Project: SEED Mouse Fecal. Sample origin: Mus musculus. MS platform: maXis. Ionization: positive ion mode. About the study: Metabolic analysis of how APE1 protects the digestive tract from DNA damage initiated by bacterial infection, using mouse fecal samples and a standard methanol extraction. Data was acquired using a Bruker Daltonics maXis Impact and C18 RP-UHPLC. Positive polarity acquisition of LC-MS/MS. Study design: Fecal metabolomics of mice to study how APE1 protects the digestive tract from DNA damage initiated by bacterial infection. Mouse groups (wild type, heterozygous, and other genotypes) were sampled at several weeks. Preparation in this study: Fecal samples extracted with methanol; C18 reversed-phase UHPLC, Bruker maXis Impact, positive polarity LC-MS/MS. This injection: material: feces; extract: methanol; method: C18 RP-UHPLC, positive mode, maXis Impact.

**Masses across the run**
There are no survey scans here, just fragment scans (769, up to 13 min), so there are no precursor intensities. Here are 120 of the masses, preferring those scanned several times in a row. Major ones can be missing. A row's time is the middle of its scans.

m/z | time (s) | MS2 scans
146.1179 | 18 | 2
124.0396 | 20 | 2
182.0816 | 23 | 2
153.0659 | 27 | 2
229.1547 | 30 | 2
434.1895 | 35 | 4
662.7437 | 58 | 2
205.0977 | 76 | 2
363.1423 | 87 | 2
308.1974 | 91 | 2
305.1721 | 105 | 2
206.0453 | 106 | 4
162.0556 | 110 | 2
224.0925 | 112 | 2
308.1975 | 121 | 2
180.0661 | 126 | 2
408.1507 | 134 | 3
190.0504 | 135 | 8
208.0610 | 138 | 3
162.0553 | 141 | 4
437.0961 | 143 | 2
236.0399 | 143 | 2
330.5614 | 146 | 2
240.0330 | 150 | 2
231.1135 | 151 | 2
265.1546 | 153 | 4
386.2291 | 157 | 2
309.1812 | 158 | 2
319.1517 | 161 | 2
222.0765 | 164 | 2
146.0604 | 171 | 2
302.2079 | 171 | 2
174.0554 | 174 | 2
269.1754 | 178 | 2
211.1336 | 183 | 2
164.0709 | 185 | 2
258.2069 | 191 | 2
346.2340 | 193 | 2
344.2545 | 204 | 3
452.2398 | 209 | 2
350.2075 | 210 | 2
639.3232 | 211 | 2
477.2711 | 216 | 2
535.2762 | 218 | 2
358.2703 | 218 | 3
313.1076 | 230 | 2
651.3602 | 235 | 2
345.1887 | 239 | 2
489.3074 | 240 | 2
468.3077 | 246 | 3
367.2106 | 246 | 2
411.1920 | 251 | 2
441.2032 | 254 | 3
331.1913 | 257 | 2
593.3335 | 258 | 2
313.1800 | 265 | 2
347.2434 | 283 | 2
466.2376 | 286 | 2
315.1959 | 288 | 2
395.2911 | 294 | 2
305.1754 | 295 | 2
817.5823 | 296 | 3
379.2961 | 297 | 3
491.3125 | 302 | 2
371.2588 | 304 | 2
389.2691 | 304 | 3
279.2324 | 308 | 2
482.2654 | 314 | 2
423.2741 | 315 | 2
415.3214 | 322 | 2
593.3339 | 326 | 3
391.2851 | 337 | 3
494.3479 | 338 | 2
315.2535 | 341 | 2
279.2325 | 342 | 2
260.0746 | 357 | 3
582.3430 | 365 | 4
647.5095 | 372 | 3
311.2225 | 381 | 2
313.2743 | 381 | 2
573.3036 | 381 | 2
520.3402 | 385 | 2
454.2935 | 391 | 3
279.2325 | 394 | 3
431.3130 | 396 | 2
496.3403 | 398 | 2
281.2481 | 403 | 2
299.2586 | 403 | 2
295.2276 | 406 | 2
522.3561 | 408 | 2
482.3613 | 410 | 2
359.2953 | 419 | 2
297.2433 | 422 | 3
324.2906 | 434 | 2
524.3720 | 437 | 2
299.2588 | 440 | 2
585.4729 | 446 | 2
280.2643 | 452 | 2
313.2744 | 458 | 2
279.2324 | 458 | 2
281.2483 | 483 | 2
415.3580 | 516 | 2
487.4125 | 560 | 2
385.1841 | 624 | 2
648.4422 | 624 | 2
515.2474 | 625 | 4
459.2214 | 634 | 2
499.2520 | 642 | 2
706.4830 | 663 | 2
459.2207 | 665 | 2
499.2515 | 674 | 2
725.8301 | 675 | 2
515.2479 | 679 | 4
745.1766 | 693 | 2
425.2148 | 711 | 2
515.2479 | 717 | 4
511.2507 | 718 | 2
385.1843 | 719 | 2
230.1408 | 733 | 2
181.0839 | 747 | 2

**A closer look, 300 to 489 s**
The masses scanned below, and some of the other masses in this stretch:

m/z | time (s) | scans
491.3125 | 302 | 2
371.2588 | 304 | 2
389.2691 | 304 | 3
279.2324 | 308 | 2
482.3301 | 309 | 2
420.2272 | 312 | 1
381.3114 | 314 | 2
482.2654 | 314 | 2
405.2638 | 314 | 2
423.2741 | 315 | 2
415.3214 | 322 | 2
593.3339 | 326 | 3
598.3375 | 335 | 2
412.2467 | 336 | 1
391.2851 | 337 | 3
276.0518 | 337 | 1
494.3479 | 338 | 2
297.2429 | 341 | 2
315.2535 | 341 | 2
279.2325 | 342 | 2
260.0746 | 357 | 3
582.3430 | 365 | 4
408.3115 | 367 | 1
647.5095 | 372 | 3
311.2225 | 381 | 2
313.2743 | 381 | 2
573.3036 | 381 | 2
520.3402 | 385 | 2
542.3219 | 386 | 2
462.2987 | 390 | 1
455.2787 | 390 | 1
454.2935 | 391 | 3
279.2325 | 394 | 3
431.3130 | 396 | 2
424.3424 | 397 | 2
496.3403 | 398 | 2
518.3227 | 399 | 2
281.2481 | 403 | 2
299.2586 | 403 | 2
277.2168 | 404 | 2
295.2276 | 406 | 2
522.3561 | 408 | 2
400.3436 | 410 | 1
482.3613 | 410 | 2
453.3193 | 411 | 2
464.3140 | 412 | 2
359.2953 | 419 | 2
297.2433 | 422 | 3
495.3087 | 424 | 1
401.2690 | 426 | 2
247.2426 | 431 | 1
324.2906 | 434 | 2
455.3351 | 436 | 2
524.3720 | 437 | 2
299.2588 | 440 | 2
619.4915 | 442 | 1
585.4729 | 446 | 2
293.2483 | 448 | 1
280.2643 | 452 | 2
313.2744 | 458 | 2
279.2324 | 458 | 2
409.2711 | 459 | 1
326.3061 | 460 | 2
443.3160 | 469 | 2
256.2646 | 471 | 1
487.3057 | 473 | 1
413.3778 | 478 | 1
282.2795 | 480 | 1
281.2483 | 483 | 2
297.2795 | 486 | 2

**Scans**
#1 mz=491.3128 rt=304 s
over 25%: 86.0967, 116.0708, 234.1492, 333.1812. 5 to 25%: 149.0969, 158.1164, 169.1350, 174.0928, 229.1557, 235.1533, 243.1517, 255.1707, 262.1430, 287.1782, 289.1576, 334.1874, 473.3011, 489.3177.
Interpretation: Best ion formula, uncertain: C27H43N2O6+.
Peaks: 86.0967 = C5H12N+ | 116.0708 = C5H10NO2+ | 149.0969 = C10H13O+ | 169.1350 = C9H17N2O+ | 229.1557 = C11H21N2O3+ | 234.1492 = C14H20NO2+ | 255.1707 = C13H23N2O3+ | 333.1812 = C18H25N2O4+ (C9H18O2 lost) | 473.3011 = C27H41N2O5+ (H2O lost)

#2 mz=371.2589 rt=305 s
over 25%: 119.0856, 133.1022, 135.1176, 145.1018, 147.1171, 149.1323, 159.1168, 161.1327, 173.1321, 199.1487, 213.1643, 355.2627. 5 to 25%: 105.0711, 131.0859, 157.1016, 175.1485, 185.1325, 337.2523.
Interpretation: Composition C24H35O3+; not identified further.
Peaks: 105.0711 = C8H9+ | 119.0856 = C9H11+ | 131.0859 = C10H11+ | 133.1022 = C10H13+ | 135.1176 = C10H15+ | 145.1018 = C11H13+ | 147.1171 = C11H15+ | 149.1323 = C11H17+ | 157.1016 = C12H13+ | 159.1168 = C12H15+ | 161.1327 = C12H17+ | 173.1321 = C13H17+ (C11H18O3 lost) | 175.1485 = C13H19+ (C11H16O3 lost) | 185.1325 = C14H17+ (C10H18O3 lost) | 199.1487 = C15H19+ (C9H16O3 lost) | 213.1643 = C16H21+ (C8H14O3 lost)

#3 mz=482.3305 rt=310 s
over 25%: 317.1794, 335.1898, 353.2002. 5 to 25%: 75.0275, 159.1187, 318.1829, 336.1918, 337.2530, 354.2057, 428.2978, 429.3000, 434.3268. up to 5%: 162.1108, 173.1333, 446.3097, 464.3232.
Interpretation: Best ion formula, uncertain: C27H48NO4S+. This scan alone may not settle the call.

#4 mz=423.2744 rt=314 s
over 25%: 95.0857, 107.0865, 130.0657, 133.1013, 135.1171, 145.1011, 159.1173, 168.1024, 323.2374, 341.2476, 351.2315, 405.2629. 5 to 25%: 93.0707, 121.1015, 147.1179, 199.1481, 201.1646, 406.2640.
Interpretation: C24H39O6+; most likely C24H38O6 as [M+H]+. No structure assigned.
Peaks: 93.0707 = C7H9+ | 95.0857 = C7H11+ | 107.0865 = C8H11+ | 121.1015 = C9H13+ | 133.1013 = C10H13+ | 135.1171 = C10H15+ | 145.1011 = C11H13+ | 147.1179 = C11H15+ | 159.1173 = C12H15+ | 199.1481 = C15H19+ | 201.1646 = C15H21+ | 323.2374 = C23H31O+ | 341.2476 = C23H33O2+ | 351.2315 = C24H31O2+

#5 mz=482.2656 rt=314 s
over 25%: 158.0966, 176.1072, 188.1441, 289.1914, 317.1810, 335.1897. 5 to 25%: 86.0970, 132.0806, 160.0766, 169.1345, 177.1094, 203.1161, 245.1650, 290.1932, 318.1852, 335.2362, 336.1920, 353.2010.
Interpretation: By mass alone: 169.1345 C9H17N2O+, 158.0966 C11H12N+, 132.0806 C9H10N+, 86.0970 C5H12N+. Often a marker: 86.0970 (leucine or isoleucine immonium); isomers are possible.

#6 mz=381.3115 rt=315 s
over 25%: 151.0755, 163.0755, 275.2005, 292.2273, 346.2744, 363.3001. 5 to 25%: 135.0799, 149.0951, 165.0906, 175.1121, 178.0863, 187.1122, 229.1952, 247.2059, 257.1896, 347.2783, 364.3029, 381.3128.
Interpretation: Best ion formula, uncertain: C22H41N2O3+.
Peaks: 135.0799 = C9H11O+ | 151.0755 = C9H11O2+ | 163.0755 = C10H11O2+ | 165.0906 = C10H13O2+ | 175.1121 = C12H15O+ | 178.0863 = C10H12NO2+ | 187.1122 = C13H15O+ | 247.2059 = C17H27O+ (C5H14N2O2 lost) | 292.2273 = C18H30NO2+ (C4H11NO lost) | 346.2744 = C22H36NO2+ (H2O + NH3 lost) | 381.3128 = C22H41N2O3+ (precursor)

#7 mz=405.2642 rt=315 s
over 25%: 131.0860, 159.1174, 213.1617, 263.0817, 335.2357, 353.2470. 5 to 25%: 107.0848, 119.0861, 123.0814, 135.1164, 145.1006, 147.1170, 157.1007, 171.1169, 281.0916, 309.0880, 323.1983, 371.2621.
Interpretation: Appears at about the same time as scan 4, and together they fit one molecule, C24H38O6, as [M+H]+ there and [M+H-H2O]+ here. So this ion is probably C24H37O5+.

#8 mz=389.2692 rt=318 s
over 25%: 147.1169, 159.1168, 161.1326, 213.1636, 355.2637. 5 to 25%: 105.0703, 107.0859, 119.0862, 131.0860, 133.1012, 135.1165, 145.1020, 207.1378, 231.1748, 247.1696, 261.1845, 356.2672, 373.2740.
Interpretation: Composition C24H37O4+; not identified further.
Peaks: 105.0703 = C8H9+ | 107.0859 = C8H11+ | 119.0862 = C9H11+ | 131.0860 = C10H11+ | 133.1012 = C10H13+ | 135.1165 = C10H15+ | 145.1020 = C11H13+ | 147.1169 = C11H15+ | 159.1168 = C12H15+ | 161.1326 = C12H17+ | 207.1378 = C13H19O2+ (C11H18O2 lost) | 213.1636 = C16H21+ (C8H16O4 lost) | 231.1748 = C16H23O+ (C8H14O3 lost) | 247.1696 = C16H23O2+ (C8H14O2 lost)

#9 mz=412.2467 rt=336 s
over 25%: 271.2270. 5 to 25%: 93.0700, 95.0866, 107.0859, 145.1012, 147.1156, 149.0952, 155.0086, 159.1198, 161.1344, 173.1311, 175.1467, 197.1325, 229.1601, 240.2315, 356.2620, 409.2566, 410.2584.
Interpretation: [M+H]+ of LPE 13:0, C18H38NO7P (rule-based lipid annotation).
Peaks: 93.0700 = C7H9+ | 95.0866 = C7H11+ | 107.0859 = C8H11+ | 145.1012 = C11H13+ | 197.1325 = C15H17+ | 229.1601 = C16H21O+ | 271.2270 = C16H31O3+ (C2H8NO4P lost)

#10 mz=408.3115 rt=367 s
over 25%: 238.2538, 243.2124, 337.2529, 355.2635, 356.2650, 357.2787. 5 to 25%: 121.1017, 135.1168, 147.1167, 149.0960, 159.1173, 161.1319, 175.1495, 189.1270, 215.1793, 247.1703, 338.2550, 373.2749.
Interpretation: Composition C24H42NO4+; not identified further.
Peaks: 121.1017 = C9H13+ | 135.1168 = C10H15+ | 147.1167 = C11H15+ | 149.0960 = C10H13O+ | 159.1173 = C12H15+ | 161.1319 = C12H17+ | 175.1495 = C13H19+ | 189.1270 = C13H17O+ | 215.1793 = C16H23+ (C8H19NO4 lost) | 238.2538 = C16H32N+ (C8H10O4 lost) | 247.1703 = C16H23O2+ (C8H19NO2 lost) | 337.2529 = C24H33O+ | 355.2635 = C24H35O2+ (2 H2O + NH3 lost) | 373.2749 = C24H37O3+ (H2O + NH3 lost)

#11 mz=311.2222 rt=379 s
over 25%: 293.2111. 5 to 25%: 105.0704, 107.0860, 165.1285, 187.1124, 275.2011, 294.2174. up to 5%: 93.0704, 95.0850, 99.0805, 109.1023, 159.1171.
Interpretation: Composition C18H31O4+; not identified further.
Peaks: 93.0704 = C7H9+ | 95.0850 = C7H11+ | 99.0805 = C6H11O+ | 105.0704 = C8H9+ | 107.0860 = C8H11+ | 109.1023 = C8H13+ | 159.1171 = C12H15+ | 165.1285 = C11H17O+ (C7H14O3 lost) | 275.2011 = C18H27O2+ (2 H2O lost) | 293.2111 = C18H29O3+ (H2O lost)

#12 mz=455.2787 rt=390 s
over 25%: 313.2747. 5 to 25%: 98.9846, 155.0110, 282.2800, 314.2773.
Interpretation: C21H44O8P+; most likely C21H43O8P as [M+H]+. No structure assigned.
Peaks: 98.9846 = H4O4P+ | 155.0110 = C3H8O5P+ | 313.2747 = C19H37O3+ (C2H7O5P lost)
Structure candidates for C21H43O8P [M+H]+, most likely first: 18% CCCCCCCCCCCCCCCC(=O)OCC(O)COP(=O)(O)OCCO (in silico) | 7% CCCCCCCCCCCCCC(=O)OCC(O)COP(=O)(O)OCC(O)CC | 5% CCCCCCCCCCCCCCCC(=O)OCC(COP(=O)(O)O)OCCO | 70% other

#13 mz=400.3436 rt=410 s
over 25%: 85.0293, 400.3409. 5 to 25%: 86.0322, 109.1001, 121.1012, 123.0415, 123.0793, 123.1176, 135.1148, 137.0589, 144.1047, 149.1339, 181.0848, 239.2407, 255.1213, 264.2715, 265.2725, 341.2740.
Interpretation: Composition C23H46NO4+; not identified further. Likely class: Fatty Acyls.
Peaks: 85.0293 = C4H5O2+ | 121.1012 = C9H13+ | 123.1176 = C9H15+ | 400.3409 = C23H46NO4+ (precursor)

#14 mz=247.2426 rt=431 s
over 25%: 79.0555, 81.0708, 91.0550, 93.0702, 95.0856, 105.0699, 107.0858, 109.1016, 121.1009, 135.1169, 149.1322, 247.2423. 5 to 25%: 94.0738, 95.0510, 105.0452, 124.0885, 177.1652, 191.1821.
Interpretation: Composition C18H31+; not identified further.
Peaks: 81.0708 = C6H9+ (C12H22 lost) | 91.0550 = C7H7+ (C11H24 lost) | 93.0702 = C7H9+ (C11H22 lost) | 95.0856 = C7H11+ (C11H20 lost) | 105.0699 = C8H9+ (C10H22 lost) | 107.0858 = C8H11+ (C10H20 lost) | 109.1016 = C8H13+ (C10H18 lost) | 121.1009 = C9H13+ (C9H18 lost) | 135.1169 = C10H15+ (C8H16 lost) | 149.1322 = C11H17+ (C7H14 lost) | 177.1652 = C13H21+ (C5H10 lost) | 247.2423 = C18H31+ (precursor)

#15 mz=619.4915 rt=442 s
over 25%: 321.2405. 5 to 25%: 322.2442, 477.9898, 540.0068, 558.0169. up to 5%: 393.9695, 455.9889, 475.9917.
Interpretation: Composition C36H68NaO6+; not identified further.
Peaks: 321.2405 = C18H34NaO3+

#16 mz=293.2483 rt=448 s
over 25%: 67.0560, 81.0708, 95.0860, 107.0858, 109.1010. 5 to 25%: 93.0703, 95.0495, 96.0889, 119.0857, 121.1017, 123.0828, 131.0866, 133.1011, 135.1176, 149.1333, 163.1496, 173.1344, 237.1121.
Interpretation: A weak lead: FA 18:3 methyl ester, C19H32O2, [M+H]+.
Peaks: 81.0708 = C6H9+ | 93.0703 = C7H9+ | 95.0495 = C6H7O+ (C13H26O lost) | 95.0860 = C7H11+ (C12H22O2 lost) | 107.0858 = C8H11+ (C11H22O2 lost) | 109.1010 = C8H13+ (C11H20O2 lost) | 119.0857 = C9H11+ (C10H22O2 lost) | 121.1017 = C9H13+ (C10H20O2 lost) | 131.0866 = C10H11+ | 133.1011 = C10H13+ (C9H20O2 lost) | 135.1176 = C10H15+ (C9H18O2 lost) | 149.1333 = C11H17+ (C8H16O2 lost)

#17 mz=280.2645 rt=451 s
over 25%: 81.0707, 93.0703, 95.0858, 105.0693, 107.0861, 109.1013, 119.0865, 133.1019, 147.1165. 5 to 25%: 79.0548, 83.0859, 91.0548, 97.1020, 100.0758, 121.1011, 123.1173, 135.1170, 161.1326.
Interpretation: A weak lead: FA 18:2 amide, C18H33NO, [M+H]+.
Peaks: 79.0548 = C6H7+ | 81.0707 = C6H9+ (C12H25NO lost) | 83.0859 = C6H11+ (C12H23NO lost) | 91.0548 = C7H7+ | 93.0703 = C7H9+ (C11H25NO lost) | 95.0858 = C7H11+ (C11H23NO lost) | 97.1020 = C7H13+ (C11H21NO lost) | 100.0758 = C5H10NO+ (C13H24 lost) | 105.0693 = C8H9+ | 107.0861 = C8H11+ (C10H23NO lost) | 109.1013 = C8H13+ (C10H21NO lost) | 119.0865 = C9H11+ | 121.1011 = C9H13+ (C9H21NO lost) | 123.1173 = C9H15+ (C9H19NO lost) | 133.1019 = C10H13+ | 135.1170 = C10H15+ (C8H19NO lost) | 147.1165 = C11H15+

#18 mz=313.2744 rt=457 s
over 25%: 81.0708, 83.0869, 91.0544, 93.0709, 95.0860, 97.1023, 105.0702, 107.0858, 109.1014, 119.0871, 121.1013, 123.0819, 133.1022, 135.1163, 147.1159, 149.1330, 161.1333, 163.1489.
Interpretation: C19H37O3+; most likely C19H36O3 as [M+H]+. No structure assigned. Likely class: Fatty Acyls. This scan alone may not settle the call.
Peaks: 81.0708 = C6H9+ | 91.0544 = C7H7+ | 93.0709 = C7H9+ | 95.0860 = C7H11+ | 97.1023 = C7H13+ | 105.0702 = C8H9+ | 107.0858 = C8H11+ | 109.1014 = C8H13+ | 121.1013 = C9H13+ | 133.1022 = C10H13+ | 135.1163 = C10H15+ | 149.1330 = C11H17+ | 161.1333 = C12H17+ | 163.1489 = C12H19+

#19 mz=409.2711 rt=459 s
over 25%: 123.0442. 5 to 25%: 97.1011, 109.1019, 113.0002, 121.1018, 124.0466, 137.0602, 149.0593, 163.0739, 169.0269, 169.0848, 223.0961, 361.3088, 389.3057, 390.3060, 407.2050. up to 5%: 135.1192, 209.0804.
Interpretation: By mass alone: 137.0602 C8H9O2+, 123.0442 C7H7O2+, 121.1018 C9H13+, 109.1019 C8H13+, 97.1011 C7H13+.

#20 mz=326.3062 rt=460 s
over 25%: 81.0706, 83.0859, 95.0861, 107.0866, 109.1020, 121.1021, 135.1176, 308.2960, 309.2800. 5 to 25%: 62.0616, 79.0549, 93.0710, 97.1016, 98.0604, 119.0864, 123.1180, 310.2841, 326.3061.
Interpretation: A weak lead: NAE 18:1, C20H39NO2, [M+H]+.
Peaks: 79.0549 = C6H7+ | 81.0706 = C6H9+ | 83.0859 = C6H11+ | 93.0710 = C7H9+ | 95.0861 = C7H11+ | 97.1016 = C7H13+ | 98.0604 = C5H8NO+ | 107.0866 = C8H11+ | 109.1020 = C8H13+ | 119.0864 = C9H11+ | 121.1021 = C9H13+ | 123.1180 = C9H15+ | 135.1176 = C10H15+ | 308.2960 = C20H38NO+ (H2O lost) | 309.2800 = C20H37O2+ (NH3 lost) | 326.3061 = C20H40NO2+ (precursor)

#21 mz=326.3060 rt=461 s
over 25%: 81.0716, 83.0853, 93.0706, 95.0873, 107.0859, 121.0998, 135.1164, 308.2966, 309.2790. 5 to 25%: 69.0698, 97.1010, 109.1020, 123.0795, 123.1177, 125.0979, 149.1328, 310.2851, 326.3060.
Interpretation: A weak lead: NAE 18:1, C20H39NO2, [M+H]+.
Peaks: 69.0698 = C5H9+ | 83.0853 = C6H11+ | 93.0706 = C7H9+ | 97.1010 = C7H13+ | 107.0859 = C8H11+ | 109.1020 = C8H13+ | 123.1177 = C9H15+ | 135.1164 = C10H15+ | 149.1328 = C11H17+ | 308.2966 = C20H38NO+ (H2O lost) | 309.2790 = C20H37O2+ (NH3 lost) | 326.3060 = C20H40NO2+ (precursor)

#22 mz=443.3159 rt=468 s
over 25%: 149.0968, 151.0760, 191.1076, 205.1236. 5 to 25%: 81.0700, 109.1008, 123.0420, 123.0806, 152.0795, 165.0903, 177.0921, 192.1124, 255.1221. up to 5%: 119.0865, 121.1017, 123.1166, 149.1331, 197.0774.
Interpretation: Tentatively CC(=CCCC1(C)CCc2c(C)c(O)cc(C)c2O1)CCC=C(C)CCCC(C)C(=O)O or a related isomer (C28H42O4, [M+H]+). Likely class: Prenol lipids.
Peaks: 81.0700 = C6H9+ | 109.1008 = C8H13+ | 119.0865 = C9H11+ | 121.1017 = C9H13+ | 123.1166 = C9H15+ | 149.0968 = C10H13O+ | 149.1331 = C11H17+ | 151.0760 = C9H11O2+ | 177.0921 = C11H13O2+ | 191.1076 = C12H15O2+ | 205.1236 = C13H17O2+
Structure candidates for C28H42O4 [M+H]+, most likely first: 8% CC(=CCCC1(C)CCc2c(C)c(O)cc(C)c2O1)CCC=C(C)CCCC(C)C(=O)O | 8% COc1cc(C)c2c(c1)CCC(C)(CCC=C(C)CCC=C(C)CCCC(C)C(=O)O)O2 | 7% CC(=CCCC1(C)CCc2cc(O)c(C)c(C)c2O1)CCC=C(C)CCCC(C)C(=O)O (in silico) | 4% COC(=O)C(C)CCCC(C)=CCCC(C)=CCCC1(C)CCc2cc(O)cc(C)c2O1 | 73% other

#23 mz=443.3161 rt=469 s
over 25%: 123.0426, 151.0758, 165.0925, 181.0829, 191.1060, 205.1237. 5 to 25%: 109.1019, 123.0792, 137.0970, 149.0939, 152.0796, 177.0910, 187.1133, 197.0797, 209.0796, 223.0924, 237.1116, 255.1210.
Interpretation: Best ion formula, uncertain: C28H43O4+.

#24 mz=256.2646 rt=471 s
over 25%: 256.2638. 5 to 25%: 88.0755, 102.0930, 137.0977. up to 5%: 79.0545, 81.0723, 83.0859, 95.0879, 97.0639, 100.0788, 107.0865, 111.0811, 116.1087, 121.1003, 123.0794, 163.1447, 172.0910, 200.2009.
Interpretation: C16H34NO+; most likely C16H33NO as [M+H]+. No structure assigned.

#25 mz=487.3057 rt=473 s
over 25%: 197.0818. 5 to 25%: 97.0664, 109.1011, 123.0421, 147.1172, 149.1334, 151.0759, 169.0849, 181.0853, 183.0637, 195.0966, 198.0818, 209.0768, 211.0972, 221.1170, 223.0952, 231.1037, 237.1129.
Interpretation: Best ion formula, uncertain: C29H43O6+.
Peaks: 109.1011 = C8H13+ | 147.1172 = C11H15+ | 149.1334 = C11H17+ | 151.0759 = C9H11O2+ | 197.0818 = C10H13O4+ | 211.0972 = C11H15O4+ | 221.1170 = C13H17O3+ | 237.1129 = C13H17O4+

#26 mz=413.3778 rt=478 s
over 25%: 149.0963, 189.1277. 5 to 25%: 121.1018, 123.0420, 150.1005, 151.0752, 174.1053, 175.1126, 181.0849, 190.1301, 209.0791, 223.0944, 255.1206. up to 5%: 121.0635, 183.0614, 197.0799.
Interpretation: [M+H-H2O]+ of C29H50O2; probably alpha-Tocopherol, Cc1c(C)c2c(c(C)c1O)CCC(C)(CCCC(C)CCCC(C)CCCC(C)C)O2 or a near isomer. This scan alone may not settle the call.
Peaks: 121.1018 = C9H13+ | 149.0963 = C10H13O+ | 175.1126 = C12H15O+ | 189.1277 = C13H17O+

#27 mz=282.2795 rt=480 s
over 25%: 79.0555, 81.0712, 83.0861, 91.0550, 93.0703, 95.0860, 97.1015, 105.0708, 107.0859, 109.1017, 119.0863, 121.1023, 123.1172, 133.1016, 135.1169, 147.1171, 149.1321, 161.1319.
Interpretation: Composition C18H36NO+; not identified further.
Peaks: 83.0861 = C6H11+ (C12H25NO lost) | 91.0550 = C7H7+ | 93.0703 = C7H9+ | 95.0860 = C7H11+ (C11H25NO lost) | 97.1015 = C7H13+ (C11H23NO lost) | 105.0708 = C8H9+ | 107.0859 = C8H11+ | 109.1017 = C8H13+ (C10H23NO lost) | 119.0863 = C9H11+ | 121.1023 = C9H13+ | 123.1172 = C9H15+ (C9H21NO lost) | 133.1016 = C10H13+ | 135.1169 = C10H15+ | 147.1171 = C11H15+ | 149.1321 = C11H17+

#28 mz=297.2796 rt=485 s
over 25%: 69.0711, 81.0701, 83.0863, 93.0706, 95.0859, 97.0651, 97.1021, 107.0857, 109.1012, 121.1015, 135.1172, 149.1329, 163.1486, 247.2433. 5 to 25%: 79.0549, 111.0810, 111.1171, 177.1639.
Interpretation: C19H37O2+; most likely C19H36O2 as [M+H]+. No structure assigned.
Peaks: 79.0549 = C6H7+ | 81.0701 = C6H9+ | 83.0863 = C6H11+ | 93.0706 = C7H9+ | 95.0859 = C7H11+ | 97.0651 = C6H9O+ | 97.1021 = C7H13+ | 107.0857 = C8H11+ | 109.1012 = C8H13+ (C11H24O2 lost) | 111.0810 = C7H11O+ (C12H26O lost) | 111.1171 = C8H15+ (C11H22O2 lost) | 121.1015 = C9H13+ | 135.1172 = C10H15+ | 149.1329 = C11H17+ | 163.1486 = C12H19+ | 247.2433 = C18H31+

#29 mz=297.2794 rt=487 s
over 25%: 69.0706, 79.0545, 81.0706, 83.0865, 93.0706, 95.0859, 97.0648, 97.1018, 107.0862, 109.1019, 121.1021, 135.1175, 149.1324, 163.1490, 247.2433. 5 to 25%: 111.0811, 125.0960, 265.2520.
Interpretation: C19H37O2+; most likely C19H36O2 as [M+H]+. No structure assigned.
Peaks: 69.0706 = C5H9+ | 79.0545 = C6H7+ | 81.0706 = C6H9+ | 83.0865 = C6H11+ | 93.0706 = C7H9+ | 95.0859 = C7H11+ | 97.0648 = C6H9O+ | 97.1018 = C7H13+ | 107.0862 = C8H11+ | 109.1019 = C8H13+ (C11H24O2 lost) | 111.0811 = C7H11O+ (C12H26O lost) | 121.1021 = C9H13+ | 125.0960 = C8H13O+ (C11H24O lost) | 135.1175 = C10H15+ | 149.1324 = C11H17+ | 163.1490 = C12H19+ | 247.2433 = C18H31+

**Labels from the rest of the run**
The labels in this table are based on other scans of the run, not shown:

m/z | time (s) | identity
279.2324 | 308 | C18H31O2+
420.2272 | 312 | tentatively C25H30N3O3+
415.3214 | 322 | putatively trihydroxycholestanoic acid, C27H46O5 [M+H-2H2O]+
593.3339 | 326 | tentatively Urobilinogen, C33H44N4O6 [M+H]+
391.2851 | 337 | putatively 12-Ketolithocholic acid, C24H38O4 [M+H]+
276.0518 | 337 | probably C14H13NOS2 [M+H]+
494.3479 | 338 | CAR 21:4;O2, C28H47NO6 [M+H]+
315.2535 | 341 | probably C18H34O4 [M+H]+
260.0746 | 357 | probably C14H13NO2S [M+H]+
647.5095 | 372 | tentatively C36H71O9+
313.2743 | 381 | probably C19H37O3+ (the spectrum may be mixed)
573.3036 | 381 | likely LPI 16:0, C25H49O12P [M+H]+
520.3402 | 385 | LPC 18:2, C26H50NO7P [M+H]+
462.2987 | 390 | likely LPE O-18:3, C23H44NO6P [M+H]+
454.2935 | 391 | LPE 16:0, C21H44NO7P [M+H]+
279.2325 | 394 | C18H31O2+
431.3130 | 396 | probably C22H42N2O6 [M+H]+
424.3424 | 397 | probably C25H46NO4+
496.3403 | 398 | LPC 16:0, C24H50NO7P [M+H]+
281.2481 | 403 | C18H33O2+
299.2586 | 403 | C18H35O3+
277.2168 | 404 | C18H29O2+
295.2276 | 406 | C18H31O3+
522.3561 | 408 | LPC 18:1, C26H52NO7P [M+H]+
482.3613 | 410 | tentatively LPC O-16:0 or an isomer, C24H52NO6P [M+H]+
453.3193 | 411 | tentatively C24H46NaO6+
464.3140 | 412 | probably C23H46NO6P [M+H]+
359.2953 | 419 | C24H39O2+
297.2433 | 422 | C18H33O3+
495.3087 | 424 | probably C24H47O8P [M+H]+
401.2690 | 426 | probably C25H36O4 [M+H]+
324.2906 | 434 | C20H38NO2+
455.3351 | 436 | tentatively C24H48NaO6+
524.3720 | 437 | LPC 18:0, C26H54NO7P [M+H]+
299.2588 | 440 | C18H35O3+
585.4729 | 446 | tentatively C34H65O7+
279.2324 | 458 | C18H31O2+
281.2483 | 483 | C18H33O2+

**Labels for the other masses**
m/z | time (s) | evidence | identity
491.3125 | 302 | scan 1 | tentatively C27H43N2O6+
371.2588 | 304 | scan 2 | C24H35O3+
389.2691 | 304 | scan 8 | C24H37O4+
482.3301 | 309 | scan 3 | tentatively C27H48NO4S+
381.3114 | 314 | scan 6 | tentatively C22H41N2O3+
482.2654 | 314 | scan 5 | unknown
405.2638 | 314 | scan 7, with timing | probably [M+H-H2O]+ of the molecule that gives 423.2741 (C24H38O6)
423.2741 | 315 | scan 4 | probably C24H38O6 [M+H]+
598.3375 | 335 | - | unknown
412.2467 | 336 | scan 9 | LPE 13:0, C18H38NO7P [M+H]+
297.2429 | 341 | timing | probably [M+H-H2O]+ of the molecule that gives 315.2535 (C18H34O4)
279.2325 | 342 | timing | probably [M+H-2H2O]+ of the molecule that gives 315.2535 (C18H34O4)
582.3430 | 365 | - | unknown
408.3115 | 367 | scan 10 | C24H42NO4+
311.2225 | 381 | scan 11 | C18H31O4+
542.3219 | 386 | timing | probably [M+Na]+ of the molecule that gives 520.3402 (LPC 18:2)
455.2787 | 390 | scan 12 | probably C21H43O8P [M+H]+
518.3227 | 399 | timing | probably [M+Na]+ of the molecule that gives 496.3403 (LPC 16:0)
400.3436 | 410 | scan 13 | C23H46NO4+
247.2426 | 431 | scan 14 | C18H31+
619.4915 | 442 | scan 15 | C36H68NaO6+
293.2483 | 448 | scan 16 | tentatively FA 18:3 methyl ester, C19H32O2 [M+H]+
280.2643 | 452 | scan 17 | tentatively FA 18:2 amide, C18H33NO [M+H]+
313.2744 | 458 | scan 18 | probably C19H36O3 [M+H]+
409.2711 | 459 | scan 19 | unknown
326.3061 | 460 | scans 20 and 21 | tentatively NAE 18:1, C20H39NO2 [M+H]+
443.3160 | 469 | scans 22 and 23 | tentatively CC(=CCCC1(C)CCc2c(C)c(O)cc(C)c2O1)CCC=C(C)CCCC(C)C(=O)O or an isomer, C28H42O4 [M+H]+
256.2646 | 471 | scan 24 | probably C16H33NO [M+H]+
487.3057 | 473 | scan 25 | tentatively C29H43O6+
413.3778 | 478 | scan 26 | likely alpha-Tocopherol or an isomer, C29H50O2 [M+H-H2O]+
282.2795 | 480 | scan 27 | C18H36NO+
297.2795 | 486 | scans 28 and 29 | probably C19H36O2 [M+H]+

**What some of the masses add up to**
- At 315 s, 2 masses probably come from one molecule, C24H38O6: 423.2741 [M+H]+ and 405.2638 [M+H-H2O]+.
- At 341 s, 3 masses probably come from one molecule, C18H34O4: 315.2535 [M+H]+, 297.2429 [M+H-H2O]+ and 279.2325 [M+H-2H2O]+.
- At 385 s, 2 masses probably come from one molecule, LPC 18:2 (C26H50NO7P): 520.3402 [M+H]+ and 542.3219 [M+Na]+.
- At 398 s, 2 masses probably come from one molecule, LPC 16:0 (C24H50NO7P): 496.3403 [M+H]+ and 518.3227 [M+Na]+.